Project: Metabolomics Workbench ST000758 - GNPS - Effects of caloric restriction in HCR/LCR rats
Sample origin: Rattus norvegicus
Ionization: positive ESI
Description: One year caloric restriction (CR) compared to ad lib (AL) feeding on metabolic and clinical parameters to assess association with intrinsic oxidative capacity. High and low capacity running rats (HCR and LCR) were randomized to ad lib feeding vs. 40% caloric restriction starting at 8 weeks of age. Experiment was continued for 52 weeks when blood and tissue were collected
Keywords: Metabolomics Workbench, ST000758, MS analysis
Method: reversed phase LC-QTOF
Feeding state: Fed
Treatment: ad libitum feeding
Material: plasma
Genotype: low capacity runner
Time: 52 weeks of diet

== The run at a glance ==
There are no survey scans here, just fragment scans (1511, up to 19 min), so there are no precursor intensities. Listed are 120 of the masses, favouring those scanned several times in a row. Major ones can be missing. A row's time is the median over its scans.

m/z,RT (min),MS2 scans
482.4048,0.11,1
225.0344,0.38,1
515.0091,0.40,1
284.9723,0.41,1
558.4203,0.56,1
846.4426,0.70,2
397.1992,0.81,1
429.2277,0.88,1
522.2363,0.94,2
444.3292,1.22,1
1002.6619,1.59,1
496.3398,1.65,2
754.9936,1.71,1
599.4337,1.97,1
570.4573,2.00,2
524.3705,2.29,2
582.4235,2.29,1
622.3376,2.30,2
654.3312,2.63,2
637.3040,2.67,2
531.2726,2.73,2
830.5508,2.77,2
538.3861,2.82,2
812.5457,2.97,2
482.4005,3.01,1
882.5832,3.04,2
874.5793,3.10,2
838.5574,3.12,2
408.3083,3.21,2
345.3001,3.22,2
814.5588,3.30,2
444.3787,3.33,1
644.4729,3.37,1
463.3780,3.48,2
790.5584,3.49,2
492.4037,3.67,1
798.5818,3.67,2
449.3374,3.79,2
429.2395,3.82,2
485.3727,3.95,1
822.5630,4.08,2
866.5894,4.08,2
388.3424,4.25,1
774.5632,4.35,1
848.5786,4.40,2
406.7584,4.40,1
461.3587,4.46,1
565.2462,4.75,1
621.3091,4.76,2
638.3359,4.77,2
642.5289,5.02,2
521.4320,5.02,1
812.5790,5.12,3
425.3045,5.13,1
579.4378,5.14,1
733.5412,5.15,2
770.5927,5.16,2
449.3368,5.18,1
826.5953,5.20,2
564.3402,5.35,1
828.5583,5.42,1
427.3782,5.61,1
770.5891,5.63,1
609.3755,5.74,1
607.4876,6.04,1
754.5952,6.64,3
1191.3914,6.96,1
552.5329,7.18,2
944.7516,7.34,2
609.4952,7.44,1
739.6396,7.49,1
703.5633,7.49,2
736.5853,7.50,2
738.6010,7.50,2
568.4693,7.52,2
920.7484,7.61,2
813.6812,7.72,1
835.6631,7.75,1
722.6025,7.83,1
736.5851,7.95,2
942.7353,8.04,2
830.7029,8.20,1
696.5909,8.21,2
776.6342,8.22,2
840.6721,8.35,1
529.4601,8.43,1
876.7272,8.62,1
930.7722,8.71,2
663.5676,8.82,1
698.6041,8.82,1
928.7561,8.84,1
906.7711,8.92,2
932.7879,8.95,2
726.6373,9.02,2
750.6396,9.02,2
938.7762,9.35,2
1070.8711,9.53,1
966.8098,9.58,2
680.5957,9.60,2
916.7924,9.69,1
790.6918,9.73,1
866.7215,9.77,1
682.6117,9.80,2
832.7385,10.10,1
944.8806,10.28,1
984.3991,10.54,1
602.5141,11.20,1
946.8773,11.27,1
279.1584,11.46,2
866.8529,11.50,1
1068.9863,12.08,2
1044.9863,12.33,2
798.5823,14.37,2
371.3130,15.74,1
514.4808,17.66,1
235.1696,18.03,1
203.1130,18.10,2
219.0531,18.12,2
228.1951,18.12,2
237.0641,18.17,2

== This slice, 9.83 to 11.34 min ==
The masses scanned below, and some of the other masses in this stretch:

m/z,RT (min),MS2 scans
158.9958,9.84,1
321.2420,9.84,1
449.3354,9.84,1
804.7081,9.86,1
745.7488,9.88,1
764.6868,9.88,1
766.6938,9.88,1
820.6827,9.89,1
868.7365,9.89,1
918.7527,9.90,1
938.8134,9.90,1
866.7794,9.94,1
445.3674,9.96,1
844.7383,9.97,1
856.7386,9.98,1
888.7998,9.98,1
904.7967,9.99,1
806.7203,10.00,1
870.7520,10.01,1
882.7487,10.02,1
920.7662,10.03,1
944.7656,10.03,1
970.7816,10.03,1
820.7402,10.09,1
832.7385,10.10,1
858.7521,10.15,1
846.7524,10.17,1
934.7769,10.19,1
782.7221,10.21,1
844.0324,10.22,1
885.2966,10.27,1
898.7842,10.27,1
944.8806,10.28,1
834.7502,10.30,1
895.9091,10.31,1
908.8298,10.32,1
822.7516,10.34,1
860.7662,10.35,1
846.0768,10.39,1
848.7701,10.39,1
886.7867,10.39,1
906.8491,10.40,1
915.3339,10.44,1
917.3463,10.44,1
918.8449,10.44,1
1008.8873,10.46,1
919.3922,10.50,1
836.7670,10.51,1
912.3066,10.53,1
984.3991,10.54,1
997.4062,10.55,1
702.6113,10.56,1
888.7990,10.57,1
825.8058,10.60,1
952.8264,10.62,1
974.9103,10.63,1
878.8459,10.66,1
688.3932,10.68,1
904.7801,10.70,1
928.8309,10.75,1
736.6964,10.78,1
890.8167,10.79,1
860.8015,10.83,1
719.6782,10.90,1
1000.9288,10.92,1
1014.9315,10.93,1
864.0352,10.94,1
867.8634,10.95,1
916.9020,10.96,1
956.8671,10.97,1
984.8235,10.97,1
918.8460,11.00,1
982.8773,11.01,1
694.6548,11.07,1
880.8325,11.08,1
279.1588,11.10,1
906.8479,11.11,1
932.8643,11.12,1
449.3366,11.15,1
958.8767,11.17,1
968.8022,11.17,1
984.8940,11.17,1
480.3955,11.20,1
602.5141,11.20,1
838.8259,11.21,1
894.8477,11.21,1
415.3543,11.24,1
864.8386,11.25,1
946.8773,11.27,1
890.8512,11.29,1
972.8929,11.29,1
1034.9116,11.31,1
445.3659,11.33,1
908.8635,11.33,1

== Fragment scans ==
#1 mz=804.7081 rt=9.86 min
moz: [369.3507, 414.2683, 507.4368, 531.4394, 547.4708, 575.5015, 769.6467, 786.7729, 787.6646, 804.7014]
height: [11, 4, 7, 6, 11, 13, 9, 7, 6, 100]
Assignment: The ion is best explained as C50H94NO6+.
Fragment ions:
- 804.7014: C50H94NO6+ precursor
- 575.5015: C37H67O4+
- 547.4708: C35H63O4+
- 531.4394: C34H59O4+
- 369.3507: C27H45+

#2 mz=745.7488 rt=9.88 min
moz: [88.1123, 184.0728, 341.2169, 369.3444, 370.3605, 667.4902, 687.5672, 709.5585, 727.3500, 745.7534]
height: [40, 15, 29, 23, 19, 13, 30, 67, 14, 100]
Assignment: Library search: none. No formula scored well. Low-mass fragments fit 88.1123 C5H14N+.

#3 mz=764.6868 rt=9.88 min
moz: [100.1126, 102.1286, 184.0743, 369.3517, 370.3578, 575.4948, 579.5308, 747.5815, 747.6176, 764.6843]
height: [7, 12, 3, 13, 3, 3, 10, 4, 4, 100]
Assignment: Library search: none. No formula scored well. Low-mass fragments fit 102.1286 C6H16N+, 100.1126 C6H14N+.

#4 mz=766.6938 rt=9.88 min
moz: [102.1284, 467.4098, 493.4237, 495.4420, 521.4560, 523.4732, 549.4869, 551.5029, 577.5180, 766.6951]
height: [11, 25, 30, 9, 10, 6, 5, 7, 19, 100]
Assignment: Ion formula C47H92NO6+; adduct and structure open.
Fragment ions:
- 766.6951: C47H92NO6+ precursor
- 577.5180: C37H69O4+ loss of C10H23NO2
- 551.5029: C35H67O4+
- 549.4869: C35H65O4+
- 523.4732: C33H63O4+
- 521.4560: C33H61O4+
- 495.4420: C31H59O4+
- 493.4237: C31H57O4+
- 467.4098: C29H55O4+

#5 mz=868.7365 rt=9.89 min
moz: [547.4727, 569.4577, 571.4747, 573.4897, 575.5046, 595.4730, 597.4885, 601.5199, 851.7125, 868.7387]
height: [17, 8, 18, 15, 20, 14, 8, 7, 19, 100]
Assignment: Level 3: TG 52:6 | C55H94O6 | [M+NH4]+. Only the total of carbons and double bonds is known.
Fragment ions:
- 868.7387: C55H98NO6+ precursor
- 851.7125: C55H95O6+ loss of NH3
- 601.5199: C39H69O4+
- 597.4885: C39H65O4+
- 595.4730: C39H63O4+
- 575.5046: C37H67O4+
- 573.4897: C37H65O4+
- 571.4747: C37H63O4+
- 569.4577: C37H61O4+
- 547.4727: C35H63O4+

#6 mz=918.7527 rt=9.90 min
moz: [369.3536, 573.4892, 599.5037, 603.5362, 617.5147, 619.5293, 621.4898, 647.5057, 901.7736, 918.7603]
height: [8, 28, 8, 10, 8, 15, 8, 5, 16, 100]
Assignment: triacylglycerol; TG 56:9; C59H96O6; [M+NH4]+.
Fragment ions:
- 918.7603: C59H100NO6+ precursor
- 647.5057: C43H67O4+
- 621.4898: C41H65O4+
- 619.5293: C39H71O5+
- 617.5147: C39H69O5+
- 603.5362: C39H71O4+
- 599.5037: C39H67O4+
- 573.4892: C37H65O4+
- 369.3536: C27H45+

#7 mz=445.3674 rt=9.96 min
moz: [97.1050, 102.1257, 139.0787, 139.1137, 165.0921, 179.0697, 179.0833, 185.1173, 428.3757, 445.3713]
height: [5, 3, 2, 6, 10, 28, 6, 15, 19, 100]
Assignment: Tentative composition C29H49O3+.
Fragment ions:
- 445.3713: C29H49O3+ precursor
- 185.1173: C10H17O3+
- 179.0697: C10H11O3+
- 165.0921: C10H13O2+
Structure candidates for C29H48O3 [M+H]+, most likely first:
- CC(=O)Oc1cc(C)c2c(c1)CCC(C)(CCCC(C)CCCC(C)CCCC(C)C)O2 0.16
- Cc1c(C)c2c(c(C)c1O)C(=O)CC(C)(CCCC(C)CCCC(C)CCCC(C)C)O2 0.13
- Cc1c(C)c2c(c(C=O)c1O)CCC(C)(CCCC(C)CCCC(C)CCCC(C)C)O2 0.09
- Cc1c(O)c(C)c2c(c1C=O)OC(C)(CCCC(C)CCCC(C)CCCC(C)C)CC2 0.09
- Cc1c(O)c(C=O)c(C)c2c1CCC(C)(CCCC(C)CCCC(C)CCCC(C)C)O2 0.07
- something else 0.46

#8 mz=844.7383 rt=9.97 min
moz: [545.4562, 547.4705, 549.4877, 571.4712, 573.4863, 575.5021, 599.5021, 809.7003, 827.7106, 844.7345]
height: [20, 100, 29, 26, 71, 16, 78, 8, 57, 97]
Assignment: [M+NH4]+ of TG 50:4, C53H94O6 (rule-based lipid annotation).
Fragment ions:
- 844.7345: C53H98NO6+ precursor
- 827.7106: C53H95O6+ loss of NH3
- 809.7003: C53H93O5+ loss of H2O + NH3
- 599.5021: C39H67O4+
- 575.5021: C37H67O4+
- 573.4863: C37H65O4+
- 571.4712: C37H63O4+
- 549.4877: C35H65O4+
- 547.4705: C35H63O4+
- 545.4562: C35H61O4+

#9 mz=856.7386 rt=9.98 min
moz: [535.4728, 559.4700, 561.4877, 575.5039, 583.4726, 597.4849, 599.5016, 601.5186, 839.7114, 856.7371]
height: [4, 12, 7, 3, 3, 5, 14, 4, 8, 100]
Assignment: Level 3: TG 51:5 | C54H94O6 | [M+NH4]+.
Fragment ions:
- 856.7371: C54H98NO6+ precursor
- 839.7114: C54H95O6+ loss of NH3
- 601.5186: C39H69O4+
- 599.5016: C39H67O4+
- 597.4849: C39H65O4+
- 583.4726: C38H63O4+
- 575.5039: C37H67O4+
- 561.4877: C36H65O4+
- 559.4700: C36H63O4+
- 535.4728: C34H63O4+

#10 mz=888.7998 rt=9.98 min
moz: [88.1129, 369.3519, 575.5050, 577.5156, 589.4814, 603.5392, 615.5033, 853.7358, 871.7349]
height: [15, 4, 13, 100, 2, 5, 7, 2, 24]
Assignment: Ion formula C56H106NO6+; adduct and structure open. A better scan would help confirm this.

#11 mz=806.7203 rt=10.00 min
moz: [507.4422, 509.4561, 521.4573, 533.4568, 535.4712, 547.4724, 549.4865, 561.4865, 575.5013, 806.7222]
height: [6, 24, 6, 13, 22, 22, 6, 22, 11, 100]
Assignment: Lipid: TG 47:2 (C50H92O6, [M+NH4]+).
Fragment ions:
- 806.7222: C50H96NO6+ precursor
- 575.5013: C37H67O4+
- 561.4865: C36H65O4+
- 549.4865: C35H65O4+
- 547.4724: C35H63O4+
- 535.4712: C34H63O4+
- 533.4568: C34H61O4+
- 521.4573: C33H61O4+
- 509.4561: C32H61O4+
- 507.4422: C32H59O4+

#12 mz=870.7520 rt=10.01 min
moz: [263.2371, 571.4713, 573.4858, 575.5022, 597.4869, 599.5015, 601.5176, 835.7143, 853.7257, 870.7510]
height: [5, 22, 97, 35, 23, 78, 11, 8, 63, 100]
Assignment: [M+NH4]+ of TG 52:5, C55H96O6 (rule-based lipid annotation).
Fragment ions:
- 870.7510: C55H100NO6+ precursor
- 853.7257: C55H97O6+ loss of NH3
- 835.7143: C55H95O5+ loss of H2O + NH3
- 601.5176: C39H69O4+
- 599.5015: C39H67O4+
- 597.4869: C39H65O4+
- 575.5022: C37H67O4+
- 573.4858: C37H65O4+
- 571.4713: C37H63O4+
- 263.2371: C18H31O+

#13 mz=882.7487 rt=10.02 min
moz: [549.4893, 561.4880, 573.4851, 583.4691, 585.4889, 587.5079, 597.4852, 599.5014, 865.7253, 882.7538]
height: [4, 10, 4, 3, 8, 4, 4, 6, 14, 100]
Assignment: triacylglycerol; TG 53:6; C56H96O6; [M+NH4]+.
Fragment ions:
- 882.7538: C56H100NO6+ precursor
- 865.7253: C56H97O6+ loss of NH3
- 599.5014: C39H67O4+
- 597.4852: C39H65O4+
- 587.5079: C38H67O4+
- 585.4889: C38H65O4+
- 583.4691: C38H63O4+
- 573.4851: C37H65O4+
- 561.4880: C36H65O4+
- 549.4893: C35H65O4+

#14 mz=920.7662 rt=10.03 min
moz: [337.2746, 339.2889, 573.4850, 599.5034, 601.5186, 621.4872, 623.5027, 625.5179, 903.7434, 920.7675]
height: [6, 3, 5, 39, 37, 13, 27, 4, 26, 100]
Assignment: Lipid: TG 56:8 (C59H98O6, [M+NH4]+).
Fragment ions:
- 920.7675: C59H102NO6+ precursor
- 903.7434: C59H99O6+ loss of NH3
- 625.5179: C41H69O4+
- 623.5027: C41H67O4+
- 621.4872: C41H65O4+
- 601.5186: C39H69O4+
- 599.5034: C39H67O4+
- 573.4850: C37H65O4+
- 339.2889: C21H39O3+
- 337.2746: C21H37O3+

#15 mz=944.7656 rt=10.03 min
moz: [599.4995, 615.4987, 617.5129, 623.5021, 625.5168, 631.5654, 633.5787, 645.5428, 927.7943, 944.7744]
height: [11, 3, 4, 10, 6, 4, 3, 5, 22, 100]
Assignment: [M+NH4]+ of TG 58:10, C61H98O6 (rule-based lipid annotation).
Fragment ions:
- 944.7744: C61H102NO6+ precursor
- 645.5428: C41H73O5+
- 633.5787: C41H77O4+
- 631.5654: C41H75O4+
- 625.5168: C41H69O4+
- 623.5021: C41H67O4+
- 617.5129: C39H69O5+
- 615.4987: C39H67O5+

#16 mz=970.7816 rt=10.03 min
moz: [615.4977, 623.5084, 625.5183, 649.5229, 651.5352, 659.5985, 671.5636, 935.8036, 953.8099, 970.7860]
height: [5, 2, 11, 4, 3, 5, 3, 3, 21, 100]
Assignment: Tentative composition C63H104NO6+.
Fragment ions:
- 970.7860: C63H104NO6+ precursor
- 671.5636: C43H75O5+
- 659.5985: C43H79O4+
- 651.5352: C43H71O4+
- 625.5183: C41H69O4+
- 615.4977: C39H67O5+

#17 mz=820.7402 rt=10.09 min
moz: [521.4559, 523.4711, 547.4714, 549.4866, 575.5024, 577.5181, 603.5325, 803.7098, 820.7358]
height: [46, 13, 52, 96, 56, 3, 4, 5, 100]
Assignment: [M+NH4]+ of TG 48:2, C51H94O6 (rule-based lipid annotation). Sum composition; the individual chains are not resolved.
Fragment ions:
- 820.7358: C51H98NO6+ precursor
- 803.7098: C51H95O6+ loss of NH3
- 575.5024: C37H67O4+
- 549.4866: C35H65O4+
- 547.4714: C35H63O4+
- 523.4711: C33H63O4+
- 521.4559: C33H61O4+

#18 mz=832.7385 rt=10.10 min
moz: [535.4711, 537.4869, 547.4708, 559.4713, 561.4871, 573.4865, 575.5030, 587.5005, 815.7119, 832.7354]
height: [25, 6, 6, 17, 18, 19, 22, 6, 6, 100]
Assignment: [M+NH4]+ of TG 49:3, C52H94O6 (rule-based lipid annotation).
Fragment ions:
- 832.7354: C52H98NO6+ precursor
- 815.7119: C52H95O6+ loss of NH3
- 587.5005: C38H67O4+
- 575.5030: C37H67O4+
- 573.4865: C37H65O4+
- 561.4871: C36H65O4+
- 559.4713: C36H63O4+
- 547.4708: C35H63O4+
- 537.4869: C34H65O4+
- 535.4711: C34H63O4+

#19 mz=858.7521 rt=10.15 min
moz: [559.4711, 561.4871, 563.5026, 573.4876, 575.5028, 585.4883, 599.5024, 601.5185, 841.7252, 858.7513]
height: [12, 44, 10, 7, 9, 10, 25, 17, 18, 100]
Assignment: Lipid: TG 51:4 (C54H96O6, [M+NH4]+).
Fragment ions:
- 858.7513: C54H100NO6+ precursor
- 841.7252: C54H97O6+ loss of NH3
- 601.5185: C39H69O4+
- 599.5024: C39H67O4+
- 585.4883: C38H65O4+
- 575.5028: C37H67O4+
- 573.4876: C37H65O4+
- 563.5026: C36H67O4+
- 561.4871: C36H65O4+
- 559.4711: C36H63O4+

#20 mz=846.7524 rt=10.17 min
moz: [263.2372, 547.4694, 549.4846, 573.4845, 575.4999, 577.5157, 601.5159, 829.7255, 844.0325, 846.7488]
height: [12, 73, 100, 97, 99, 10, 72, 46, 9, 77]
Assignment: [M+NH4]+ of TG 50:3, C53H96O6 (rule-based lipid annotation).
Fragment ions:
- 846.7488: C53H100NO6+ precursor
- 829.7255: C53H97O6+ loss of NH3
- 601.5159: C39H69O4+
- 547.4694: C35H63O4+
- 263.2372: C18H31O+

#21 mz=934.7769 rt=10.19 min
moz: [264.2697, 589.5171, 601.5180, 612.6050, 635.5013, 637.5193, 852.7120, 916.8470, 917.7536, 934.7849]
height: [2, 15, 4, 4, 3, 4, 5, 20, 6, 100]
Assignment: Ion formula C60H104NO6+; adduct and structure open.
Fragment ions:
- 934.7849: C60H104NO6+ precursor
- 852.7120: C54H94NO6+ loss of C6H10
- 637.5193: C42H69O4+
- 635.5013: C42H67O4+
- 601.5180: C39H69O4+
- 589.5171: C38H69O4+
- 264.2697: C18H34N+

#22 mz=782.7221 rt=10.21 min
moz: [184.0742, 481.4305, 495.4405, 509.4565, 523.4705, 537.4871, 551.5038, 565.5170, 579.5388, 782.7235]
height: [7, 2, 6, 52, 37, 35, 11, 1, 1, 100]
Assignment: triacylglycerol; TG 45:0; C48H92O6; [M+NH4]+.
Fragment ions:
- 782.7235: C48H96NO6+ precursor
- 551.5038: C35H67O4+
- 537.4871: C34H65O4+
- 523.4705: C33H63O4+
- 509.4565: C32H61O4+
- 495.4405: C31H59O4+

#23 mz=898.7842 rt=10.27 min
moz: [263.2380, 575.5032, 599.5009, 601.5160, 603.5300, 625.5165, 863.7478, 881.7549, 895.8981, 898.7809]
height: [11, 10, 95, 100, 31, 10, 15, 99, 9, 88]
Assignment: triacylglycerol; TG 54:5; C57H100O6; [M+NH4]+.
Fragment ions:
- 898.7809: C57H104NO6+ precursor
- 881.7549: C57H101O6+ loss of NH3
- 863.7478: C57H99O5+ loss of H2O + NH3
- 625.5165: C41H69O4+
- 601.5160: C39H69O4+
- 599.5009: C39H67O4+
- 575.5032: C37H67O4+
- 263.2380: C18H31O+

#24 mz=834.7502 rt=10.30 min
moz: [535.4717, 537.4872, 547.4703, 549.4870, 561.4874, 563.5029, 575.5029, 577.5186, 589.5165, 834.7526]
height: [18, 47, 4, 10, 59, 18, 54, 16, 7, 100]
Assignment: Lipid: TG 49:2 (C52H96O6, [M+NH4]+).
Fragment ions:
- 834.7526: C52H100NO6+ precursor
- 589.5165: C38H69O4+
- 577.5186: C37H69O4+
- 575.5029: C37H67O4+
- 563.5029: C36H67O4+
- 561.4874: C36H65O4+
- 549.4870: C35H65O4+
- 547.4703: C35H63O4+
- 537.4872: C34H65O4+
- 535.4717: C34H63O4+

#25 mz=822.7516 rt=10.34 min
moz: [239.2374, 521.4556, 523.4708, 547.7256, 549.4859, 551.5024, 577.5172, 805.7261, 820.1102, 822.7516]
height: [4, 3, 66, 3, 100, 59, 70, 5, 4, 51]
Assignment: [M+NH4]+ of TG 48:1, C51H96O6 (rule-based lipid annotation).
Fragment ions:
- 822.7516: C51H100NO6+ precursor
- 805.7261: C51H97O6+ loss of NH3
- 577.5172: C37H69O4+
- 551.5024: C35H67O4+
- 549.4859: C35H65O4+
- 523.4708: C33H63O4+

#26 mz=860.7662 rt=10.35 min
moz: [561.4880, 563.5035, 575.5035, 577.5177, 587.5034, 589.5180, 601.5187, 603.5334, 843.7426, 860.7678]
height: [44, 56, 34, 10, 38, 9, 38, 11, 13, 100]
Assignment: triacylglycerol; TG 51:3; C54H98O6; [M+NH4]+. Sum composition; the individual chains are not resolved.
Fragment ions:
- 860.7678: C54H102NO6+ precursor
- 843.7426: C54H99O6+ loss of NH3
- 603.5334: C39H71O4+
- 601.5187: C39H69O4+
- 589.5180: C38H69O4+
- 587.5034: C38H67O4+
- 577.5177: C37H69O4+
- 575.5035: C37H67O4+
- 563.5035: C36H67O4+
- 561.4880: C36H65O4+

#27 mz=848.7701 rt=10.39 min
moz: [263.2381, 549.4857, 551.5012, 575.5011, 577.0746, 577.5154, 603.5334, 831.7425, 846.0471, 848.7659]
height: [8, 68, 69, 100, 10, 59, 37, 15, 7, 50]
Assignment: triacylglycerol; TG 50:2; C53H98O6; [M+NH4]+.
Fragment ions:
- 848.7659: C53H102NO6+ precursor
- 831.7425: C53H99O6+ loss of NH3
- 603.5334: C39H71O4+
- 575.5011: C37H67O4+
- 551.5012: C35H67O4+
- 549.4857: C35H65O4+
- 263.2381: C18H31O+

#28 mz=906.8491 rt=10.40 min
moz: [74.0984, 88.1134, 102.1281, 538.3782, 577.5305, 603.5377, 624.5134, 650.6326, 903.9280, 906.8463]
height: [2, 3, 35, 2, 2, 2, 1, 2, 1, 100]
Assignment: Tentative composition C57H112NO6+. A better scan would help confirm this.

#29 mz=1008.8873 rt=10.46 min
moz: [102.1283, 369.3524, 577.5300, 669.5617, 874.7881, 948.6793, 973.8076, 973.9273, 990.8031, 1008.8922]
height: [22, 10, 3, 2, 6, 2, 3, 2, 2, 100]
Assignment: Tentative composition C65H116NO6+. What was isolated is the M+2 isotope of that ion.

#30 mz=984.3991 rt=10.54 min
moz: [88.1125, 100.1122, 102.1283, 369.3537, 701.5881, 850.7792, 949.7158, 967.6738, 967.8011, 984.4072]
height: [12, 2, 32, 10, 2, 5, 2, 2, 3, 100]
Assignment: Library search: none. No formula scored well. Low-mass fragments fit 102.1283 C6H16N+, 100.1122 C6H14N+, 88.1125 C5H14N+.

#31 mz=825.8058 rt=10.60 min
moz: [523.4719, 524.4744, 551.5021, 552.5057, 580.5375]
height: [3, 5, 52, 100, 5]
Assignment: Tentative composition C52H106NO5+. What was isolated is the M+1 isotope of that ion.

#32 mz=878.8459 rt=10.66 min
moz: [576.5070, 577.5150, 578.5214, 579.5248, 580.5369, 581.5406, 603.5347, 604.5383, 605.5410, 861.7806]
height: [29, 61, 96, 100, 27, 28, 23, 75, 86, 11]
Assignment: Tentative composition C56H112NO5+. A better scan would help confirm this.

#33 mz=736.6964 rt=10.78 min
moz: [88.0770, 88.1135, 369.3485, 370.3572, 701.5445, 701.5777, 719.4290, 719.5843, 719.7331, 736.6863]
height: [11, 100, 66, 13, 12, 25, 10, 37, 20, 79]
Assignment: Tentative composition C50H90NO2+. A better scan would help confirm this.

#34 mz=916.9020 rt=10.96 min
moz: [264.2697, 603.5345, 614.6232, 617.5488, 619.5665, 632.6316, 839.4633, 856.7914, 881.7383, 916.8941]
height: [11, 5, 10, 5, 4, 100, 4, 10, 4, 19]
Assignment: Tentatively CCCCCCCCCCCCCC=CC(O)C(COC(=O)CCCCCCCCCCCCCCCCCCCCCCC)NC(=O)CCCCCCCCCCCCCCCCC or a related isomer (C60H117NO4, [M+H]+).
Fragment ions:
- 632.6316: C42H82NO2+
- 614.6232: C42H80NO+
- 264.2697: C18H34N+
Structure candidates for C60H117NO4 [M+H]+, most likely first:
- CCCCCCCCCCCCCC=CC(O)C(COC(=O)CCCCCCCCCCCCCCCCCCCCCCC)NC(=O)CCCCCCCCCCCCCCCCC 0.23
- CCCCCCCCCCCCCC=CC(O)C(COC(=O)CCCCCCCCCCCCCCCCCCCCCCCCC)NC(=O)CCCCCCCCCCCCCCC 0.18
- something else 0.59

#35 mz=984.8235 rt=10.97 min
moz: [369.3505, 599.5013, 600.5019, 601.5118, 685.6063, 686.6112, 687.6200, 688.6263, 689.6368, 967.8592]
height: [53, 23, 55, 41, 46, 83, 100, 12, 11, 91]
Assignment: Tentative composition C59H111NNaO8+. This ion alone may not settle the call.
Fragment ions:
- 689.6368: C44H83NO4+•
- 687.6200: C44H81NO4+•
- 685.6063: C44H79NO4+•
- 600.5019: C38H66NO4+

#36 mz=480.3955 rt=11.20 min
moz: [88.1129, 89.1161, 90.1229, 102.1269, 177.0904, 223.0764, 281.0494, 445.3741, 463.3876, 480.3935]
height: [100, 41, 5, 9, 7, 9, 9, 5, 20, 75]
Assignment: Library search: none. No formula scored well. Low-mass fragments fit 102.1269 C6H16N+, 88.1129 C5H14N+.

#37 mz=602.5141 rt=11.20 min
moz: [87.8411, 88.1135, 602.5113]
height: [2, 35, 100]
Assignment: Tentative composition C38H68NO4+. A better scan would help confirm this.

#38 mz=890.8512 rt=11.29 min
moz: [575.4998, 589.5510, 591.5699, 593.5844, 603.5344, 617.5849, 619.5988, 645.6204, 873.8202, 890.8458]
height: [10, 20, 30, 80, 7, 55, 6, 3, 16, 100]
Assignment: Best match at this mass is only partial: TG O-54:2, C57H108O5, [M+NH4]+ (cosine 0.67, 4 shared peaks). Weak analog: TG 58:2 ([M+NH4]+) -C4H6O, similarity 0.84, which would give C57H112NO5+. No formula scored well.

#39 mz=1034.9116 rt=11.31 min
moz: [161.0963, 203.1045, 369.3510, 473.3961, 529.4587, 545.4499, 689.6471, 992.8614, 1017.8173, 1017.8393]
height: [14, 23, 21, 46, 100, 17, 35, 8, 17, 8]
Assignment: Tentative composition C67H120NO6+.

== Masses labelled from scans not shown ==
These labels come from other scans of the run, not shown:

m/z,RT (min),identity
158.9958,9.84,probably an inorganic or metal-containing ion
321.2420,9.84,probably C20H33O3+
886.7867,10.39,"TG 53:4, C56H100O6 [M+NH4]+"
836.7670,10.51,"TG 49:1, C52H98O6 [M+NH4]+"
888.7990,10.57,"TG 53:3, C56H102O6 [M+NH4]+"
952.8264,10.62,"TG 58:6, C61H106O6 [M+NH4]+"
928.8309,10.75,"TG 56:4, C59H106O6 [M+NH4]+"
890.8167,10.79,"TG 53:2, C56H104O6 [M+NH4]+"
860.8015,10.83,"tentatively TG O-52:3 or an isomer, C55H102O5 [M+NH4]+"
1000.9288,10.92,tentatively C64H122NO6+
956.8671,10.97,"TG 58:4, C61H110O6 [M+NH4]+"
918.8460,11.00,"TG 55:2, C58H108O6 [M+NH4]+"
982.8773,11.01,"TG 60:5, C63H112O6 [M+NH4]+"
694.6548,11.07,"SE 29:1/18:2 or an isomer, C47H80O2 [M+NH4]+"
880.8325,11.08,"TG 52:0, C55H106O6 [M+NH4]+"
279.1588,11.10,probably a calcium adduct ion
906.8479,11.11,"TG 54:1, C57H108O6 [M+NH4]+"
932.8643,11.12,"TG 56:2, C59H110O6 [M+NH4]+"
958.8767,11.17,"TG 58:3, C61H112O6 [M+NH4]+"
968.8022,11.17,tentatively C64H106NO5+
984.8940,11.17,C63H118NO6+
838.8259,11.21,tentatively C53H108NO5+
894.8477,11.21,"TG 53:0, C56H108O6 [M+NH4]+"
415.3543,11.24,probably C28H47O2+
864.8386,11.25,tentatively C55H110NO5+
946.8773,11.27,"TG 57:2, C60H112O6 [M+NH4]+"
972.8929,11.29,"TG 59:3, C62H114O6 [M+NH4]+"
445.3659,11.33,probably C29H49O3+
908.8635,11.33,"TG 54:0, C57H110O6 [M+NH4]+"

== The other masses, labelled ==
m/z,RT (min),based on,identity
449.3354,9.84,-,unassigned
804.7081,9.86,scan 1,C50H94NO6+
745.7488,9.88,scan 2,unassigned
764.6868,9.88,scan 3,unassigned
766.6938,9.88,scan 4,C47H92NO6+
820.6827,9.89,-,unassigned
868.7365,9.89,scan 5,"TG 52:6, C55H94O6 [M+NH4]+"
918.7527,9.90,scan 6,"TG 56:9, C59H96O6 [M+NH4]+"
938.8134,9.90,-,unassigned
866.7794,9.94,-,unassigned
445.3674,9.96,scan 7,tentatively C29H49O3+
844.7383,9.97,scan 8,"TG 50:4, C53H94O6 [M+NH4]+"
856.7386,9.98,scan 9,"TG 51:5, C54H94O6 [M+NH4]+"
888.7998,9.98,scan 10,probably C56H106NO6+
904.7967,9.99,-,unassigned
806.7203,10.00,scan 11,"TG 47:2, C50H92O6 [M+NH4]+"
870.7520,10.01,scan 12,"TG 52:5, C55H96O6 [M+NH4]+"
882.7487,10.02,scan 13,"TG 53:6, C56H96O6 [M+NH4]+"
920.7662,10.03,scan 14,"TG 56:8, C59H98O6 [M+NH4]+"
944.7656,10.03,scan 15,"TG 58:10, C61H98O6 [M+NH4]+"
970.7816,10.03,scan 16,tentatively C63H104NO6+
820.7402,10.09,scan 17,"TG 48:2, C51H94O6 [M+NH4]+"
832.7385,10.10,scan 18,"TG 49:3, C52H94O6 [M+NH4]+"
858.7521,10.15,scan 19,"TG 51:4, C54H96O6 [M+NH4]+"
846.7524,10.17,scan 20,"TG 50:3, C53H96O6 [M+NH4]+"
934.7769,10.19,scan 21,C60H104NO6+
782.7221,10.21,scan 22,"TG 45:0, C48H92O6 [M+NH4]+"
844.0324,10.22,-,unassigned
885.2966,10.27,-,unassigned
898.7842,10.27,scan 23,"TG 54:5, C57H100O6 [M+NH4]+"
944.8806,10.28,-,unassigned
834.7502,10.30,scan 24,"TG 49:2, C52H96O6 [M+NH4]+"
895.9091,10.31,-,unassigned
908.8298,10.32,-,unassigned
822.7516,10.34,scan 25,"TG 48:1, C51H96O6 [M+NH4]+"
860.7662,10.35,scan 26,"TG 51:3, C54H98O6 [M+NH4]+"
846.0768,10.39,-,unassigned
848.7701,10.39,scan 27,"TG 50:2, C53H98O6 [M+NH4]+"
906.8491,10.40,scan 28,tentatively C57H112NO6+
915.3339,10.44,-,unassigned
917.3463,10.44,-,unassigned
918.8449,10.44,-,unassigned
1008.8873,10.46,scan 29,perhaps an isotope peak of C65H116NO6+
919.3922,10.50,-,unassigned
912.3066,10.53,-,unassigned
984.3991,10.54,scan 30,unassigned
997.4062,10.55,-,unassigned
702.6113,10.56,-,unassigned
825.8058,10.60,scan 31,perhaps an isotope peak of C52H106NO5+
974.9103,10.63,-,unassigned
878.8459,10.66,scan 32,tentatively C56H112NO5+
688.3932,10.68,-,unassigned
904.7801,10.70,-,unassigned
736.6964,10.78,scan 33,tentatively C50H90NO2+
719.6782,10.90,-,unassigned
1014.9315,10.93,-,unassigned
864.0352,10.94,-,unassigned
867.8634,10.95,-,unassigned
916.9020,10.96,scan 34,"tentatively CCCCCCCCCCCCCC=CC(O)C(COC(=O)CCCCCCCCCCCCCCCCCCCCCCC)NC(=O)CCCCCCCCCCCCCCCCC or an isomer, C60H117NO4 [M+H]+"
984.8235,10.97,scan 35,tentatively C59H111NNaO8+
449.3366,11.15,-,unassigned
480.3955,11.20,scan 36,unassigned
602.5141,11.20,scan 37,tentatively C38H68NO4+
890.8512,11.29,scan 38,unassigned
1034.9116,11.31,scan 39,tentatively C67H120NO6+